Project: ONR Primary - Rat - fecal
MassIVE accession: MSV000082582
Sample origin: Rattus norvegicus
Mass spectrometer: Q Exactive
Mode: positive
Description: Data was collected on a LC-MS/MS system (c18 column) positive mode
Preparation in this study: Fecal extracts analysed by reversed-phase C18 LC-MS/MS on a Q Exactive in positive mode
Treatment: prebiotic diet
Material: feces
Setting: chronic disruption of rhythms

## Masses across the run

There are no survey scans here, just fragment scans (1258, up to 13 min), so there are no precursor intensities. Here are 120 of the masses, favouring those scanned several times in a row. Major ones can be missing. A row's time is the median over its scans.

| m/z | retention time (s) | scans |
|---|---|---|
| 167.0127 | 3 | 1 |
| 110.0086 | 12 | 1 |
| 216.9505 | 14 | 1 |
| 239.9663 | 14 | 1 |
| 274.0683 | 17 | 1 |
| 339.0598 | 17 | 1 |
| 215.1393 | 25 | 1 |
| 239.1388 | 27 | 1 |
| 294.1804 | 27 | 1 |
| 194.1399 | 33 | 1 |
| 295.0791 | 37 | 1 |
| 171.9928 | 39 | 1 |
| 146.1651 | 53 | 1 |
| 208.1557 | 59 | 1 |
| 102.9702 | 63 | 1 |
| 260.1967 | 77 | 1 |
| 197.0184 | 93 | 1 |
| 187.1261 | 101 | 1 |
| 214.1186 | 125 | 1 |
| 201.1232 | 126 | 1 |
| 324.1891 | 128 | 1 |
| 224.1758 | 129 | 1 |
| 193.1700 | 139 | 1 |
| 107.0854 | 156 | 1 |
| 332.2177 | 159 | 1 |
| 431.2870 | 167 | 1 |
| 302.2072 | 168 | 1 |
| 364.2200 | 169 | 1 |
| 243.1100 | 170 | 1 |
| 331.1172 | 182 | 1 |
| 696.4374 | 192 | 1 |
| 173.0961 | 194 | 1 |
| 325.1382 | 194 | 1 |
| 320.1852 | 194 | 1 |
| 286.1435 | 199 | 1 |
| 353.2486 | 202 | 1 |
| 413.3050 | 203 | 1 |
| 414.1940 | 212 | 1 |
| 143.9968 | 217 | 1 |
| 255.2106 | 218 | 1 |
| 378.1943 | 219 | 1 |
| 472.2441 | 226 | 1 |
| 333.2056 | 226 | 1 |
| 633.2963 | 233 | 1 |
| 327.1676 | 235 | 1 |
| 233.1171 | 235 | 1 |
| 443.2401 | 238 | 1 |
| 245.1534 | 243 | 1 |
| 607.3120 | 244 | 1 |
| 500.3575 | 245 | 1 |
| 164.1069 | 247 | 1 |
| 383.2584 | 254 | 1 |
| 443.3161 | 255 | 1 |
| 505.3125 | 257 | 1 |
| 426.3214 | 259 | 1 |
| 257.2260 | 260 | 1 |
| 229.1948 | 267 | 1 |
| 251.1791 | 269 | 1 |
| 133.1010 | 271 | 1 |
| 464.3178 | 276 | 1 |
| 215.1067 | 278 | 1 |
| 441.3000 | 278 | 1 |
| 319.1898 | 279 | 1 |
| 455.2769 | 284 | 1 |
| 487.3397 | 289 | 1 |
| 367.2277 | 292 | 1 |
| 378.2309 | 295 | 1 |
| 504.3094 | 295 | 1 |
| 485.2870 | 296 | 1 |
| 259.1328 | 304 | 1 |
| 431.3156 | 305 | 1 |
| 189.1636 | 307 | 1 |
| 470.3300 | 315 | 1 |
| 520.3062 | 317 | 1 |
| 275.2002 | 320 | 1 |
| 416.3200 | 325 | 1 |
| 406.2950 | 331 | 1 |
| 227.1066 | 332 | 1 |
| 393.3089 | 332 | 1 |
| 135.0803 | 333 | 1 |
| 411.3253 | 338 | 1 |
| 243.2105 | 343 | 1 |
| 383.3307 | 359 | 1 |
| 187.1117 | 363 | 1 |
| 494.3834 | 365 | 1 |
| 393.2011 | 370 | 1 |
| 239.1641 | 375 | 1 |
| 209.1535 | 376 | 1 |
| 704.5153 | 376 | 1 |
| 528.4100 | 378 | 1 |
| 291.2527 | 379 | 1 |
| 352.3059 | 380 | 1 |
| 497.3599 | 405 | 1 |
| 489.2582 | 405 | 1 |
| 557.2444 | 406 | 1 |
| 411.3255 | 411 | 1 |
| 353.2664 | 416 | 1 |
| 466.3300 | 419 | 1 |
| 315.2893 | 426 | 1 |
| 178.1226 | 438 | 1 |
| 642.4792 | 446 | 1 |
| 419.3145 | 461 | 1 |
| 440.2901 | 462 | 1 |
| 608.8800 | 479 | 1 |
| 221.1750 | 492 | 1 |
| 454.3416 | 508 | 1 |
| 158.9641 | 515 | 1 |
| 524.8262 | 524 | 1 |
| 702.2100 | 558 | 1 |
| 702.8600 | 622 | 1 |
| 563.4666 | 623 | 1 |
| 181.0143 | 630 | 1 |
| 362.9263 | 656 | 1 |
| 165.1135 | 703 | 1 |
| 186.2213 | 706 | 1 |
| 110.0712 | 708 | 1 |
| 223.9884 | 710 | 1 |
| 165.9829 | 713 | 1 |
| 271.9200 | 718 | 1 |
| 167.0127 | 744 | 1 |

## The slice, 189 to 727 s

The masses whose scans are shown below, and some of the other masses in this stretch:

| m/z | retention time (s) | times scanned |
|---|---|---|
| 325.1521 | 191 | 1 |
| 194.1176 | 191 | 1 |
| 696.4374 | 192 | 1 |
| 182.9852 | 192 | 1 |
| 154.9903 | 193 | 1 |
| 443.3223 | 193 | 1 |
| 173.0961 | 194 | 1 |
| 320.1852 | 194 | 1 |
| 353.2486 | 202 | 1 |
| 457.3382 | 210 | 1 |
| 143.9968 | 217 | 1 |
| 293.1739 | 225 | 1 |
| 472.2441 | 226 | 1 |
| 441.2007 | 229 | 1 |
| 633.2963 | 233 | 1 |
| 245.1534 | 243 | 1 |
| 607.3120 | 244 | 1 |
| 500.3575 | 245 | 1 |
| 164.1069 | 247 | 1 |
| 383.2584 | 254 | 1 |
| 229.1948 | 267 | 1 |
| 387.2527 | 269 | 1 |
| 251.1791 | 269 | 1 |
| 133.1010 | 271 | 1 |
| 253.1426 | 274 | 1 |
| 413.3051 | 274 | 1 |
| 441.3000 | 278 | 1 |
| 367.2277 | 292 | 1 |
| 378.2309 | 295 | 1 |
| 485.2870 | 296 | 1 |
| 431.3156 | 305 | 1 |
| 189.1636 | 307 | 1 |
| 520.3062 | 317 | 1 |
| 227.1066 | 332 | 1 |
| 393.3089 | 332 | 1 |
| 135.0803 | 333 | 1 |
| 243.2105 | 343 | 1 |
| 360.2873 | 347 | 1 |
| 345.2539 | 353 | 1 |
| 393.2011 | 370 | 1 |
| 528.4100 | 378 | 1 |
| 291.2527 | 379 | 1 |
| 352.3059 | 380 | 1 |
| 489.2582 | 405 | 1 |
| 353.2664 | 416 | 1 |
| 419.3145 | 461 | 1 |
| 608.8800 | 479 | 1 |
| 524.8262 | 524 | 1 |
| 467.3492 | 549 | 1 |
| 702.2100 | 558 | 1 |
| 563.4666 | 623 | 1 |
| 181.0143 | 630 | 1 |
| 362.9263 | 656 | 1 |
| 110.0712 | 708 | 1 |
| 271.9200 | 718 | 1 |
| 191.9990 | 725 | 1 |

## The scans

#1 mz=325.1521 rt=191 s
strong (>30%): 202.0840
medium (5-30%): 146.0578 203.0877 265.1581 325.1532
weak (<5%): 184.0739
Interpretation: Likely formula C17H22N2O3 ([M+Na]+, ion C17H22N2NaO3+).
Assigned peaks:
  146.0578 C7H9NNaO+
  202.0840 C10H13NNaO2+
  325.1532 C17H22N2NaO3+ (precursor)

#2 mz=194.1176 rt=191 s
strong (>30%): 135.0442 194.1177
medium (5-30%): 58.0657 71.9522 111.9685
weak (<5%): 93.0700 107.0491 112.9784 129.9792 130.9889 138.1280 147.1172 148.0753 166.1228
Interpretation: Likely formula C11H16NO2 ([M]+, ion C11H16NO2+).
Candidates for C11H16NO2 [M]+, with the chance of each:
  (4-carboxyphenyl)methyl-trimethylazanium, C[N+](C)(C)Cc1ccc(C(=O)O)cc1, p=0.48
  (3-carboxyphenyl)methyl-trimethylazanium, C[N+](C)(C)Cc1cccc(C(=O)O)c1, p=0.03
  none of these, p=0.49
Assigned peaks:
  58.0657 C3H8N+
  107.0491 C7H7O+ (C4H9NO lost)
  135.0442 C8H7O2+ (C3H9N lost)
  138.1280 C9H16N+ (C2O2 lost)
  148.0753 C9H10NO+ (C2H6O lost)
  166.1228 C10H16NO+ (CO lost)
  194.1177 C11H16NO2+ (precursor)

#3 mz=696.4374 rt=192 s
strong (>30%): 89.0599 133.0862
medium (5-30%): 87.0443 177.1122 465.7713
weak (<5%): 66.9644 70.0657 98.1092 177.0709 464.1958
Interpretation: [M+NH4]+ of C30H62O16, probably HO-PEG15-OH, OCCOCCOCCOCCOCCOCCOCCOCCOCCOCCOCCOCCOCCOCCOCCO.
Candidates for C30H62O16 [M+NH4]+, with the chance of each:
  HO-PEG15-OH, OCCOCCOCCOCCOCCOCCOCCOCCOCCOCCOCCOCCOCCOCCOCCO, p=0.87
  none of these, p=0.13
Assigned peaks:
  87.0443 C4H7O2+
  89.0599 C4H9O2+ from *CCOCCO
  133.0862 C6H13O3+ from *CCOCCOCCO
  177.0709 C14H9+
  177.1122 C8H17O4+ from *CCOCCOCCOCCO

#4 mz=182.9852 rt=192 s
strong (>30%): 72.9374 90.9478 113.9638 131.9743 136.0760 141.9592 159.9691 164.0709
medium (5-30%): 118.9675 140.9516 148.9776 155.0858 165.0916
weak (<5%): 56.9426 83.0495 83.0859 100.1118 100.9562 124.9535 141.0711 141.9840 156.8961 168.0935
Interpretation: Likely iron adduct ion: FeC5H7N2O2+. This scan alone may not settle the call.

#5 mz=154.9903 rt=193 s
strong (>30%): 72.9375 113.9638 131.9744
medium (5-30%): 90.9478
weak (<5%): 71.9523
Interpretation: Reads as inorganic or metal-containing ion.

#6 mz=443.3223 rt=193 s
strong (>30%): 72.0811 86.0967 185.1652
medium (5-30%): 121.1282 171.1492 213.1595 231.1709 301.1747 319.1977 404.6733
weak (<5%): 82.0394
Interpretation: Likely formula C22H42N4O5 ([M+H]+, ion C22H43N4O5+). Likely class: Polypeptides.
Candidates for C22H42N4O5 [M+H]+, with the chance of each:
  CC(C)CC(NC(=O)C(NC(=O)C(CC(C)C)NC(=O)C(N)C(C)C)C(C)C)C(=O)O, p=0.11
  none of these, p=0.89
Assigned peaks:
  72.0811 C4H10N+
  82.0394 C3H4N3+
  86.0967 C5H12N+
  171.1492 C9H19N2O+
  185.1652 C10H21N2O+
  213.1595 C11H21N2O2+
  231.1709 C11H23N2O3+
  319.1977 C13H27N4O5+

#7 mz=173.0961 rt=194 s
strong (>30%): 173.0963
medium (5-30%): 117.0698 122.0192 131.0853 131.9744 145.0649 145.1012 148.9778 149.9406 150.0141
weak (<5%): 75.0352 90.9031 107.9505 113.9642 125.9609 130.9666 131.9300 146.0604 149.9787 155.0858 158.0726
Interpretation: The ion is C12H13O+. This scan alone may not settle the call.

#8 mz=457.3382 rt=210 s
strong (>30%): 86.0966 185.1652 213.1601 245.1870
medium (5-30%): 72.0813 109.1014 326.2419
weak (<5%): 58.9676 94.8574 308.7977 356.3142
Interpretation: Likely formula C23H44N4O5 ([M+H]+, ion C23H45N4O5+).
Assigned peaks:
  72.0813 C4H10N+
  86.0966 C5H12N+
  109.1014 C8H13+
  185.1652 C10H21N2O+
  213.1601 C11H21N2O2+
  245.1870 C12H25N2O3+

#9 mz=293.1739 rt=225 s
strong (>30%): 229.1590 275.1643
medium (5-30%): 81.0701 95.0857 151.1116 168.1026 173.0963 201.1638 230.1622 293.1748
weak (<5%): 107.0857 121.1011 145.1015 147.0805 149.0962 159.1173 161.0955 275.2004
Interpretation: Best ion formula, uncertain: C17H25O4+.
Assigned peaks:
  81.0701 C6H9+
  95.0857 C7H11+
  107.0857 C8H11+
  121.1011 C9H13+
  145.1015 C11H13+
  147.0805 C10H11O+
  149.0962 C10H13O+
  151.1116 C10H15O+
  159.1173 C12H15+
  173.0963 C12H13O+
  201.1638 C15H21+ (C2H4O4 lost)
  229.1590 C16H21O+ (CH2O2 + H2O lost)
  275.1643 C17H23O3+ (H2O lost)
  293.1748 C17H25O4+ (precursor)

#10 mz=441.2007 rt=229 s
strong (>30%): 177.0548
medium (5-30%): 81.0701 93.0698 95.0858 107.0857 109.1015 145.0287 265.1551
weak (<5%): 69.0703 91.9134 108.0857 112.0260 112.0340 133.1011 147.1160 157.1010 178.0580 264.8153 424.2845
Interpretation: Likely formula C24H28N2O6 ([M+H]+, ion C24H29N2O6+).
Assigned peaks:
  81.0701 C6H9+
  93.0698 C7H9+
  95.0858 C7H11+
  107.0857 C8H11+
  109.1015 C8H13+
  133.1011 C10H13+
  145.0287 C9H5O2+
  157.1010 C12H13+
  177.0548 C10H9O3+
  265.1551 C14H21N2O3+

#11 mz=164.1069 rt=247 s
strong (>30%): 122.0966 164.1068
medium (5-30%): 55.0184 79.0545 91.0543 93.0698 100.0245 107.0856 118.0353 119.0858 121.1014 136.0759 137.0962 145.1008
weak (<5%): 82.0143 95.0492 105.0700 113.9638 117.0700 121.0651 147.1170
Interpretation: The ion is C10H14NO+.
Assigned peaks:
  55.0184 C3H3O+
  79.0545 C6H7+ (C4H7NO lost)
  91.0543 C7H7+ (C3H7NO lost)
  93.0698 C7H9+ (C3H5NO lost)
  95.0492 C6H7O+ (C4H7N lost)
  105.0700 C8H9+ (C2H5NO lost)
  107.0856 C8H11+ (C2H3NO lost)
  117.0700 C9H9+ (CH5NO lost)
  119.0858 C9H11+ (CH3NO lost)
  121.0651 C8H9O+ (C2H5N lost)
  121.1014 C9H13+ (HNCO lost)
  122.0966 C8H12N+ (C2H2O lost)
  136.0759 C8H10NO+ (C2H4 lost)
  137.0962 C9H13O+ (HCN lost)
  164.1068 C10H14NO+ (precursor)

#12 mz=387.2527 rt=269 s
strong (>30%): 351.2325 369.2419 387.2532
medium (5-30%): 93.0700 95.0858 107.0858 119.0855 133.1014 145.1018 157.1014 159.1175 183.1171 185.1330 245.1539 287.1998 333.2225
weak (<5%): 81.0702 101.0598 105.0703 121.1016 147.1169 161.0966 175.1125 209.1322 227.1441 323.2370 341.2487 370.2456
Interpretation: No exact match. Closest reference: Dehydrocholic acid, CC(CCC(=O)O)C1CCC2C3C(=O)CC4CC(=O)CCC4(C)C3CC(=O)C12C ([M+H-H2O]+ 385.2373), shifted by +2.0157 (+H2). Ion formula C24H35O4+. The formula is firmer than the structure.
Assigned peaks:
  93.0700 C7H9+
  95.0858 C7H11+
  101.0598 C5H9O2+
  107.0858 C8H11+
  119.0855 C9H11+
  121.1016 C9H13+
  133.1014 C10H13+
  145.1018 C11H13+
  147.1169 C11H15+
  157.1014 C12H13+
  159.1175 C12H15+
  161.0966 C11H13O+
  175.1125 C12H15O+
  183.1171 C14H15+
  185.1330 C14H17+
  209.1322 C16H17+
  227.1441 C16H19O+
  245.1539 C16H21O2+
  323.2370 C23H31O+ (CH2O2 + H2O lost)
  333.2225 C24H29O+ (3 H2O lost)
  341.2487 C23H33O2+ (CH2O2 lost)
  351.2325 C24H31O2+ (2 H2O lost)
  369.2419 C24H33O3+ (H2O lost)
  387.2532 C24H35O4+ (precursor)

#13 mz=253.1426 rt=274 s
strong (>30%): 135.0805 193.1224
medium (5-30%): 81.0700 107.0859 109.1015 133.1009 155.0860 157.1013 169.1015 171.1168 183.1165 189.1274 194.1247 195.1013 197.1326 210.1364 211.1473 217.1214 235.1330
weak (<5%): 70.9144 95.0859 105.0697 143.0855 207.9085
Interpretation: Likely formula C14H20O4 ([M+H]+, ion C14H21O4+).
Assigned peaks:
  81.0700 C6H9+
  95.0859 C7H11+
  107.0859 C8H11+
  109.1015 C8H13+
  133.1009 C10H13+
  135.0805 C9H11O+
  143.0855 C11H11+
  155.0860 C12H11+
  157.1013 C12H13+
  169.1015 C13H13+
  171.1168 C13H15+
  189.1274 C13H17O+ (CH2O2 + H2O lost)
  193.1224 C12H17O2+ (C2H4O2 lost)
  195.1013 C11H15O3+ (C3H6O lost)
  235.1330 C14H19O3+ (H2O lost)

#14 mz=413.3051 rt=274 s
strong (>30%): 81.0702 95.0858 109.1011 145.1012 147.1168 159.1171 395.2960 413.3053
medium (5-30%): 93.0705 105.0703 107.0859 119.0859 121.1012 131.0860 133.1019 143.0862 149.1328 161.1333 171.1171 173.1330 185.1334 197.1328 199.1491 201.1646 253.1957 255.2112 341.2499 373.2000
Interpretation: Level 3: related to the [M+H]+ ion of 9-acetyl-17-hydroxy-10,14-dimethyl-20-oxahexacyclo[11.9.0.0<2,10>.0<4,9>.0<14, 19>.0<19,21>]docosane, CC(=O)C12CCCCC1CC1C3CC4OC45CC(O)CCC5(C)C3CCC12C, with +C2H2 (+26.0157 Da). So [M+H]+ of C27H40O3. The scaffold is a hypothesis.
Assigned peaks:
  81.0702 C6H9+
  93.0705 C7H9+
  95.0858 C7H11+
  105.0703 C8H9+
  107.0859 C8H11+
  109.1011 C8H13+
  119.0859 C9H11+
  121.1012 C9H13+
  131.0860 C10H11+
  133.1019 C10H13+
  143.0862 C11H11+
  145.1012 C11H13+
  147.1168 C11H15+
  149.1328 C11H17+
  159.1171 C12H15+
  161.1333 C12H17+
  171.1171 C13H15+
  173.1330 C13H17+
  185.1334 C14H17+
  197.1328 C15H17+
  199.1491 C15H19+
  201.1646 C15H21+
  253.1957 C19H25+
  395.2960 C27H39O2+ (H2O lost)
  413.3053 C27H41O3+ (precursor)

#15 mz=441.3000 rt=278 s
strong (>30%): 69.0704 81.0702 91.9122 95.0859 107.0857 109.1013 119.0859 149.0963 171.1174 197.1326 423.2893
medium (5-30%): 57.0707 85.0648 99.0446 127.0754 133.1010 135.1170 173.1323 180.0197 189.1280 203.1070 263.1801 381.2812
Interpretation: The ion is C28H41O4+.
Assigned peaks:
  57.0707 C4H9+
  69.0704 C5H9+
  81.0702 C6H9+
  85.0648 C5H9O+
  95.0859 C7H11+
  99.0446 C5H7O2+
  107.0857 C8H11+
  109.1013 C8H13+
  119.0859 C9H11+
  127.0754 C7H11O2+
  133.1010 C10H13+
  135.1170 C10H15+
  149.0963 C10H13O+
  171.1174 C13H15+
  173.1323 C13H17+
  189.1280 C13H17O+
  197.1326 C15H17+
  203.1070 C13H15O2+
  263.1801 C20H23+
  423.2893 C28H39O3+ (H2O lost)

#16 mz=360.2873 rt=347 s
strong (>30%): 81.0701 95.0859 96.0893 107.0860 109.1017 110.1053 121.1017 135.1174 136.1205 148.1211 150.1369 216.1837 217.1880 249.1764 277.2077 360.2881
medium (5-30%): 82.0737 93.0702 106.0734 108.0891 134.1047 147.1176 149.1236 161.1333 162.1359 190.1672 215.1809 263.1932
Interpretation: Small ions: 147.1176 C11H15+, 135.1174 C10H15+, 121.1017 C9H13+, 109.1017 C8H13+, 107.0860 C8H11+, 95.0859 C7H11+, 93.0702 C7H9+, 81.0701 C6H9+. No confident formula. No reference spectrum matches.

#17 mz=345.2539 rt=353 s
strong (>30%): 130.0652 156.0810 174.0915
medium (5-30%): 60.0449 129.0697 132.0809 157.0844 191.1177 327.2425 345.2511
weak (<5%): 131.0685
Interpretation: Likely formula C21H32N2O2 ([M+H]+, ion C21H33N2O2+).
Candidates for C21H32N2O2 [M+H]+, with the chance of each:
  CCCCCCCCCC(=O)NC(CO)Cc1c[nH]c2ccccc12 (in silico), p=0.21
  none of these, p=0.79
Assigned peaks:
  60.0449 C2H6NO+
  129.0697 C10H9+
  130.0652 C9H8N+
  132.0809 C9H10N+
  156.0810 C11H10N+
  174.0915 C11H12NO+
  191.1177 C11H15N2O+
  327.2425 C21H31N2O+ (H2O lost)
  345.2511 C21H33N2O2+ (precursor)

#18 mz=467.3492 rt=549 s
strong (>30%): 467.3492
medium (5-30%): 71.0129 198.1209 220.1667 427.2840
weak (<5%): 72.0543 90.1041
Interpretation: The ion is C29H48NaO3+. This ion alone may not settle the call.

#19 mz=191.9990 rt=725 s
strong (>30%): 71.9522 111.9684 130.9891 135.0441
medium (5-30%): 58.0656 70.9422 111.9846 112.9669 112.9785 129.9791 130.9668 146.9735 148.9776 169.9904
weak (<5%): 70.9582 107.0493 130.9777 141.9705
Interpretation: Reads as inorganic or metal-containing ion.

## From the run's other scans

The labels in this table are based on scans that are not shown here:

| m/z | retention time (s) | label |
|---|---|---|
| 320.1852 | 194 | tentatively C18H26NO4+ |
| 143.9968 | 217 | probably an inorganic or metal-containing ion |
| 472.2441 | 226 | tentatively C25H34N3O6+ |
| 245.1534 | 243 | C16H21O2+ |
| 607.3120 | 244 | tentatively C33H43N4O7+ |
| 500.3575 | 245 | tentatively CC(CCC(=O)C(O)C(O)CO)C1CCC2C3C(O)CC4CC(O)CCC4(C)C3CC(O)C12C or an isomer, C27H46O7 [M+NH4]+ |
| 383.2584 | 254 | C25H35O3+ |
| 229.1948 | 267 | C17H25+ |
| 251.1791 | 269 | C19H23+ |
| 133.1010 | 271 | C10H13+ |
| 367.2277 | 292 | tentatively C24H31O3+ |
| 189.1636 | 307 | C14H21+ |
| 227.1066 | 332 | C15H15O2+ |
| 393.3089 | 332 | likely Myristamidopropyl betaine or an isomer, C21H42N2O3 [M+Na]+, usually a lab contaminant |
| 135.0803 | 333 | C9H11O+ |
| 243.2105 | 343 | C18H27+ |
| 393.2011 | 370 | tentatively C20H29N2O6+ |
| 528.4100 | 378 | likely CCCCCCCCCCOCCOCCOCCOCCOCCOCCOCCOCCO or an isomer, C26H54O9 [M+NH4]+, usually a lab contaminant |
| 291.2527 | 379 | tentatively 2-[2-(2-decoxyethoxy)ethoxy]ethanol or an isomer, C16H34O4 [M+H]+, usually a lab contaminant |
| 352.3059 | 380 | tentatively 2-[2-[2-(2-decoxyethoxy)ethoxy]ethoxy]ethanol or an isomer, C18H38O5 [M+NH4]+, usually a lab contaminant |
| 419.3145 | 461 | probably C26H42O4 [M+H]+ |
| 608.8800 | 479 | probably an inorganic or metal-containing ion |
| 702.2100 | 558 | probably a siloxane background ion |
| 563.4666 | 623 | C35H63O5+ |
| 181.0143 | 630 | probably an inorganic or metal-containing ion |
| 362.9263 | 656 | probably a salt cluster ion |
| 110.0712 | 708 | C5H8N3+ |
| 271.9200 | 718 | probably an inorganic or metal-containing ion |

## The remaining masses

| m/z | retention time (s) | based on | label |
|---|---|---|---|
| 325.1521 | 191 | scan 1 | probably C17H22N2O3 [M+Na]+ |
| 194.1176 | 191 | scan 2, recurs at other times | probably C11H16NO2 [M]+ (perhaps background, or a peak's tail) |
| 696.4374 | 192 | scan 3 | likely HO-PEG15-OH, C30H62O16 [M+NH4]+, usually a lab contaminant |
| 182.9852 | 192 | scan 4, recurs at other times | probably an iron adduct ion (perhaps background, or a peak's tail) |
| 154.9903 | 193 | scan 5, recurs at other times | probably an inorganic or metal-containing ion (perhaps background, or a peak's tail) |
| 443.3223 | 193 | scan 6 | probably C22H42N4O5 [M+H]+ |
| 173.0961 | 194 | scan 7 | probably C12H13O+ |
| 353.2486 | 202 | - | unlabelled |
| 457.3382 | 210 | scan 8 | probably C23H44N4O5 [M+H]+ |
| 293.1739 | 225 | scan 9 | tentatively C17H25O4+ |
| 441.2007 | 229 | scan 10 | probably C24H28N2O6 [M+H]+ |
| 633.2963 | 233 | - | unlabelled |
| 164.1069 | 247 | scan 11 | C10H14NO+ |
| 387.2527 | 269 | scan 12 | C24H35O4+ |
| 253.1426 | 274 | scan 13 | probably C14H20O4 [M+H]+ |
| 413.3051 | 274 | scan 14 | probably C27H40O3 [M+H]+ |
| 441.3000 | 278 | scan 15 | C28H41O4+ |
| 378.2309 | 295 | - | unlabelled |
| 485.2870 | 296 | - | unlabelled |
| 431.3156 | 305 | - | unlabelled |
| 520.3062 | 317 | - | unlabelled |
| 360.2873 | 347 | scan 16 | unlabelled |
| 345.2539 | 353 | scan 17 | probably C21H32N2O2 [M+H]+ |
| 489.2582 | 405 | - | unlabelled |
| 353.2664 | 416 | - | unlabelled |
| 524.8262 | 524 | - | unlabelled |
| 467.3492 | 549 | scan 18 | probably C29H48NaO3+ |
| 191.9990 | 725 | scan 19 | probably an inorganic or metal-containing ion |